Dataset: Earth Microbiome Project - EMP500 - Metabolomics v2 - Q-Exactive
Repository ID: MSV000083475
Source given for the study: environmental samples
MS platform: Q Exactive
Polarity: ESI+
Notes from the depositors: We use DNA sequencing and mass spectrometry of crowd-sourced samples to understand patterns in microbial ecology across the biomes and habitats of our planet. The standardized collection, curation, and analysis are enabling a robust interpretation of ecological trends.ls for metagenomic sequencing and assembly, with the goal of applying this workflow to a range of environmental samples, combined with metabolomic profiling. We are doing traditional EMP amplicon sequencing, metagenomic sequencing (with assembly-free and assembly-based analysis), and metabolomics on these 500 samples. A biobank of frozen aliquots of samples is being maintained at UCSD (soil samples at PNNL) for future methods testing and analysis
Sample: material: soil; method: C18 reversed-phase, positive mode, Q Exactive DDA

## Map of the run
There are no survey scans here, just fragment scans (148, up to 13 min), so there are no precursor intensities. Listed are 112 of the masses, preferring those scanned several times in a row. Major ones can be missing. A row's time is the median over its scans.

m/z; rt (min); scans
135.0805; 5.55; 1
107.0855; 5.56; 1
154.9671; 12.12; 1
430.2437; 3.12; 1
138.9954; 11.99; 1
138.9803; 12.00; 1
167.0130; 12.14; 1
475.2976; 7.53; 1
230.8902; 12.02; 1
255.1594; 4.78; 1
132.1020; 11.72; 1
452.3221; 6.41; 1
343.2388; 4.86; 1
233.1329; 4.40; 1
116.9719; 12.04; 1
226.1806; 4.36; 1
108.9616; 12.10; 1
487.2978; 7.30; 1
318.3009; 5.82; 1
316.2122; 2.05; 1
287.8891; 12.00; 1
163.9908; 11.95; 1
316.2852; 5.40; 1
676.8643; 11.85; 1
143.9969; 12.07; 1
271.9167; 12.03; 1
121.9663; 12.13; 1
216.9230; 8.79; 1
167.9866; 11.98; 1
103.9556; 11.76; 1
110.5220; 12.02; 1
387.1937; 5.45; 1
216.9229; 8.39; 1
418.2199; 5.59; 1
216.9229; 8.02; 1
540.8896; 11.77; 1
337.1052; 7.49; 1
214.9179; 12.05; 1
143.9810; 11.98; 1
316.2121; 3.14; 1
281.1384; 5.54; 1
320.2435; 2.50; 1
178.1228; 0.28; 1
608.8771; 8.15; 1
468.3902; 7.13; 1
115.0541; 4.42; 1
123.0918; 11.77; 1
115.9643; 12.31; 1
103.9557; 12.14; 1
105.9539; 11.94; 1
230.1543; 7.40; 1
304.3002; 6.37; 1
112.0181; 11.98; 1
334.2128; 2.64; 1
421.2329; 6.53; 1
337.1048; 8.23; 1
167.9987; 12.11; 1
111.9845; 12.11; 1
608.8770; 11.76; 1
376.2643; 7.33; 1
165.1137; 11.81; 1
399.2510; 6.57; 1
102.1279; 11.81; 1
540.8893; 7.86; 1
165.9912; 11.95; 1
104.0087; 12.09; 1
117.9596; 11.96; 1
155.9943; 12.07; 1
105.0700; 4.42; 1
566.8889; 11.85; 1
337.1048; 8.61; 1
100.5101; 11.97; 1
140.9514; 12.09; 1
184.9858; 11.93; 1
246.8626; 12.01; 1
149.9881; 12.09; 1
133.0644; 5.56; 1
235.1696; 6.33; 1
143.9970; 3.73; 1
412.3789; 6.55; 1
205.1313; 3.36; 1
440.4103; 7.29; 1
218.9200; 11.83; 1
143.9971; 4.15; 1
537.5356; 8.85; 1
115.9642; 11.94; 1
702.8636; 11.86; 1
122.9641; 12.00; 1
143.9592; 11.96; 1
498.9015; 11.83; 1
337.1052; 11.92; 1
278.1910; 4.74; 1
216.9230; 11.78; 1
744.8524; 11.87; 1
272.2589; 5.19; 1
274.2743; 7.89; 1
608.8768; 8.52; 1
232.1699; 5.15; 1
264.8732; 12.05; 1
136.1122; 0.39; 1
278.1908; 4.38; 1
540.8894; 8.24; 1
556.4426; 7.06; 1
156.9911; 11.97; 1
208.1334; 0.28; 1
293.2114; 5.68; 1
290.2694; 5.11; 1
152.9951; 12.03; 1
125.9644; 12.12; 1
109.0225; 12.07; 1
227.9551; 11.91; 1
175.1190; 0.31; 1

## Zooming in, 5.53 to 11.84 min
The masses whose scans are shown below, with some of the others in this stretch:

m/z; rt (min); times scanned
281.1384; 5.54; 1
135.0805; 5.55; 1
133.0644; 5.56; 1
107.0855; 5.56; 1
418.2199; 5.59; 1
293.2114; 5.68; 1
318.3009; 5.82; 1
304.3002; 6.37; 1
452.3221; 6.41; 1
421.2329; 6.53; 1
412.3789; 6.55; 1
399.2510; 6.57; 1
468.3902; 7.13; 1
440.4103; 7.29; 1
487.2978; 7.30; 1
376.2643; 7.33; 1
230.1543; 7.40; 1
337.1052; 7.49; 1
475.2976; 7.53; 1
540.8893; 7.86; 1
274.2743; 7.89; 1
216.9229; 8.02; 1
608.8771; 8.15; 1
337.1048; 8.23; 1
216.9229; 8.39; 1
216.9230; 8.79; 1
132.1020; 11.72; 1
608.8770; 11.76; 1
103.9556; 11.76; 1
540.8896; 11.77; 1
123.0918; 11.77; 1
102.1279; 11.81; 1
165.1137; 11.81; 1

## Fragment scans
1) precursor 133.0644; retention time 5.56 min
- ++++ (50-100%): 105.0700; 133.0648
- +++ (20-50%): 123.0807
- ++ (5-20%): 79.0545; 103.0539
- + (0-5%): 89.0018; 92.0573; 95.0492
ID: Composition C9H9O+; not identified further. Class: Benzene and substituted derivatives.
Peaks: 79.0545 C6H7+ (C3H2O lost) | 95.0492 C6H7O+ (C3H2 lost) | 103.0539 C8H7+ (CH2O lost) | 105.0700 C8H9+ (CO lost) | 133.0648 precursor

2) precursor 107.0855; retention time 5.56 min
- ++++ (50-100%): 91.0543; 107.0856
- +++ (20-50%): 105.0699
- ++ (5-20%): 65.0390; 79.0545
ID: Composition C8H11+; not identified further.
Peaks: 65.0390 C5H5+ (C3H6 lost) | 79.0545 C6H7+ (C2H4 lost) | 91.0543 C7H7+ (CH4 lost) | 107.0856 precursor

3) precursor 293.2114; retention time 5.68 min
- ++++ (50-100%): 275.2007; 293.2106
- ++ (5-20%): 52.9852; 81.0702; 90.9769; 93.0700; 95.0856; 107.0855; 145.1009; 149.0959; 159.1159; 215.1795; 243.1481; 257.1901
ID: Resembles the [M+H]+ spectrum of FA 18:3;O2 (m/z 311.2217); the precursor differs by -H2O. That gives C18H29O3+. The scaffold is a hypothesis.
Peaks: 81.0702 C6H9+ | 93.0700 C7H9+ | 95.0856 C7H11+ | 107.0855 C8H11+ | 159.1159 C12H15+ | 257.1901 C18H25O+ (2 H2O lost) | 275.2007 C18H27O2+ (H2O lost) | 293.2106 precursor

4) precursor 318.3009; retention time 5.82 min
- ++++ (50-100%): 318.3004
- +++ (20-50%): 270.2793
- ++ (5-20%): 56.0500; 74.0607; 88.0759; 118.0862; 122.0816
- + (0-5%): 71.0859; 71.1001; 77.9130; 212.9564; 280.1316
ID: Composition C18H40NO3+; not identified further.
Peaks: 56.0500 C3H6N+ | 71.0859 C5H11+ | 74.0607 C3H8NO+ | 88.0759 C4H10NO+ | 118.0862 C5H12NO2+ | 122.0816 C4H12NO3+ | 270.2793 C17H36NO+ (CH4O2 lost) | 318.3004 precursor
Ranked candidates for C18H39NO3 [M+H]+: 27% N,N-bis(2-hydroxyethyl)tetradecan-1-amine oxide, CCCCCCCCCCCCCC[N+]([O-])(CCO)CCO | 73% none of these

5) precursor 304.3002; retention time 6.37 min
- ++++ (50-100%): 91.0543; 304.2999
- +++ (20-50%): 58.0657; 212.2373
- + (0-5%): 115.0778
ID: Benzododecinium, CCCCCCCCCCCC[N+](C)(C)Cc1ccccc1 or a close isomer (C21H38N, [M]+).
Peaks: 58.0657 C3H8N+ | 91.0543 C7H7+ | 212.2373 C14H30N+ (C7H8 lost) | 304.2999 precursor

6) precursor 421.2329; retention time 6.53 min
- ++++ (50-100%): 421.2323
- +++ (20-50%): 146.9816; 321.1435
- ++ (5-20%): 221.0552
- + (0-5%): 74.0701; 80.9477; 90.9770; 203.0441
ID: Ion C18H39NaO7P+, likely [M+Na]+ of C18H39O7P; structure open. Class: Organic phosphoric acids and derivatives.
Peaks: 146.9816 C2H5NaO4P+ | 203.0441 C6H13NaO4P+ | 221.0552 C6H15NaO5P+ | 321.1435 C12H27NaO6P+ | 421.2323 precursor
Ranked candidates for C18H39O7P [M+Na]+: 17% Tri(butoxyethyl)phosphate, CCCCOCCOP(=O)(OCCOCCCC)OCCOCCCC | 83% none of these

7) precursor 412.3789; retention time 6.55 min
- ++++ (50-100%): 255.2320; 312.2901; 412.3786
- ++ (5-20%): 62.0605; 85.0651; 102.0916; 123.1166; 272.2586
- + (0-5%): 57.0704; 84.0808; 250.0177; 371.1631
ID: Ion C25H50NO3+, likely [M+H]+ of C25H49NO3; structure open.
Peaks: 57.0704 C4H9+ | 62.0605 C2H8NO+ | 84.0808 C5H10N+ | 85.0651 C5H9O+ | 102.0916 C5H12NO+ | 123.1166 C9H15+ | 255.2320 C16H31O2+ | 272.2586 C16H34NO2+ | 312.2901 C19H38NO2+ | 412.3786 precursor
Ranked candidates for C25H49NO3 [M+H]+: 18% CCCCCCCCCCCCCC(=O)OCCN1C(C)(C)CC(O)CC1(C)C (in silico) | 82% none of these

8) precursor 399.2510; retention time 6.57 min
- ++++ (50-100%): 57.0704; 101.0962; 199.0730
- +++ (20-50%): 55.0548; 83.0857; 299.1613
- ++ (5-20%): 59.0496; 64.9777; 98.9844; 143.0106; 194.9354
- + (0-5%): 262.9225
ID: Elutes with scan 6, and the two masses fit one molecule, C18H39O7P, as [M+Na]+ there and [M+H]+ here. [M+H]+ of C18H39O7P: Tri(butoxyethyl)phosphate, CCCCOCCOP(=O)(OCCOCCCC)OCCOCCCC. Class: Organic phosphoric acids and derivatives.
Peaks: 55.0548 C4H7+ | 57.0704 C4H9+ | 59.0496 C3H7O+ | 83.0857 C6H11+ | 98.9844 H4O4P+ | 101.0962 C6H13O+ | 143.0106 C2H8O5P+ | 199.0730 C6H16O5P+ | 299.1613 C12H28O6P+
Ranked candidates for C18H39O7P [M+H]+: 97% Tri(butoxyethyl)phosphate, CCCCOCCOP(=O)(OCCOCCCC)OCCOCCCC | 3% none of these

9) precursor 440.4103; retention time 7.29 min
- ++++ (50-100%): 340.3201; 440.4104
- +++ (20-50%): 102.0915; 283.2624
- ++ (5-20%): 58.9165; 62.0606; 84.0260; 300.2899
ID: Ion C27H54NO3+, likely [M+H]+ of C27H53NO3; structure open.
Peaks: 62.0606 C2H8NO+ | 102.0915 C5H12NO+ | 283.2624 C18H35O2+ | 300.2899 C18H38NO2+ | 340.3201 C21H42NO2+ | 440.4104 precursor
Ranked candidates for C27H53NO3 [M+H]+: 20% CCCCCCCCCCCCCCCC(=O)OCCN1C(C)(C)CC(O)CC1(C)C (in silico) | 80% none of these

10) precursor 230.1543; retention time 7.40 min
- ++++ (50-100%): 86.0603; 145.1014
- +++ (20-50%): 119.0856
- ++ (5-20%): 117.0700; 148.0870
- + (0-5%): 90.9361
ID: Composition C15H20NO+; not identified further.
Peaks: 86.0603 C4H8NO+ | 117.0700 C9H9+ | 119.0856 C9H11+ | 145.1014 C11H13+ (C4H7NO lost)

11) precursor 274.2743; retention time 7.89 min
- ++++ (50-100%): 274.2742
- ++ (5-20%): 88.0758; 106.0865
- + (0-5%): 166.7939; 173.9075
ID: Composition C16H36NO2+; not identified further.
Peaks: 88.0758 C4H10NO+ | 106.0865 C4H12NO2+ | 274.2742 precursor

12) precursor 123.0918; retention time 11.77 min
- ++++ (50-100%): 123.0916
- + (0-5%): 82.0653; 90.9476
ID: Composition C7H11N2+; not identified further.
Peaks: 82.0653 C5H8N+ (C2H3N lost) | 123.0916 precursor

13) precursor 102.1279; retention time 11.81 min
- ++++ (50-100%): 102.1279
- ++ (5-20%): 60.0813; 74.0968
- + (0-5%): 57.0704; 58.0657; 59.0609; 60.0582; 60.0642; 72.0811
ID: Composition C6H16N+; not identified further. Class: Organonitrogen compounds.
Peaks: 57.0704 C4H9+ (C2H7N lost) | 58.0657 C3H8N+ (C3H8 lost) | 60.0813 C3H10N+ (C3H6 lost) | 72.0811 C4H10N+ (C2H6 lost) | 74.0968 C4H12N+ (C2H4 lost) | 102.1279 precursor

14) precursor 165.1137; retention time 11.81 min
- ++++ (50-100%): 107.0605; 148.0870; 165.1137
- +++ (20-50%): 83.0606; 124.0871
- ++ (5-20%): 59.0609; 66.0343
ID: Composition C8H13N4+; not identified further.
Peaks: 59.0609 C2H7N2+ | 66.0343 C4H4N+ (C4H9N3 lost) | 83.0606 C4H7N2+ (C4H6N2 lost) | 107.0605 C6H7N2+ (C2H6N2 lost) | 124.0871 C6H10N3+ (C2H3N lost) | 148.0870 C8H10N3+ (NH3 lost) | 165.1137 precursor

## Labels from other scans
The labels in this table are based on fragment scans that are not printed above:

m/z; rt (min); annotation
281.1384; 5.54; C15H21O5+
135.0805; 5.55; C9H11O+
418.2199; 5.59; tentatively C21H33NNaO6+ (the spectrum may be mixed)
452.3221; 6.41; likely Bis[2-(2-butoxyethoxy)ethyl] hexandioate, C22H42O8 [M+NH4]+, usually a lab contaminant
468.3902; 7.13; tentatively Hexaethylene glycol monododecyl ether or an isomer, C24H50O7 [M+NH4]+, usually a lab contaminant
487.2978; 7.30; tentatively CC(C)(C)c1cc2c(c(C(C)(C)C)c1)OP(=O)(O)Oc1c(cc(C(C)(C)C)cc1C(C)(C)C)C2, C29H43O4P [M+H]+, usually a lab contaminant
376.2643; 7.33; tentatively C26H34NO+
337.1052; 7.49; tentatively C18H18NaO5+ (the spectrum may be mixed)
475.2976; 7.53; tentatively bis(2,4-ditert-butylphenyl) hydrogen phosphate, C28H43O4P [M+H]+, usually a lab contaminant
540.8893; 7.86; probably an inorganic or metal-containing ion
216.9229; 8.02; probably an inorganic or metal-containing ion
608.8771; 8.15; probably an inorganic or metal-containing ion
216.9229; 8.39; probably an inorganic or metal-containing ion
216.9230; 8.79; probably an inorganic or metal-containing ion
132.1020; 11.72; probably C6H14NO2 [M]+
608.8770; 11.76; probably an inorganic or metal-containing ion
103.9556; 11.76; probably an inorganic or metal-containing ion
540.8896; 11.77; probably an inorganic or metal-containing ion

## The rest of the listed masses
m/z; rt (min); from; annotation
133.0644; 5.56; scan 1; C9H9O+
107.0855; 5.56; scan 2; C8H11+
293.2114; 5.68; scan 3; C18H29O3+
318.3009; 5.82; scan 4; C18H40NO3+
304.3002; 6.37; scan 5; Benzododecinium or an isomer, C21H38N [M]+, usually a lab contaminant
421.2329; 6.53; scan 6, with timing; probably [M+Na]+ of the molecule that gives 399.2510 (Tri(butoxyethyl)phosphate), usually a lab contaminant
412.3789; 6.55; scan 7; probably C25H49NO3 [M+H]+
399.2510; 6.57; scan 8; Tri(butoxyethyl)phosphate, C18H39O7P [M+H]+, usually a lab contaminant
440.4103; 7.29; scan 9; probably C27H53NO3 [M+H]+
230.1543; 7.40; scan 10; C15H20NO+
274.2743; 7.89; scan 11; C16H36NO2+
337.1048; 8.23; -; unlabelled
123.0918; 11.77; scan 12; C7H11N2+
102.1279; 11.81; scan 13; C6H16N+
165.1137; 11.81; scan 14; C8H13N4+

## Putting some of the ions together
- At 6.57 min, 2 masses probably come from one molecule, Tri(butoxyethyl)phosphate (C18H39O7P), usually a lab contaminant: 399.2510 [M+H]+ and 421.2329 [M+Na]+.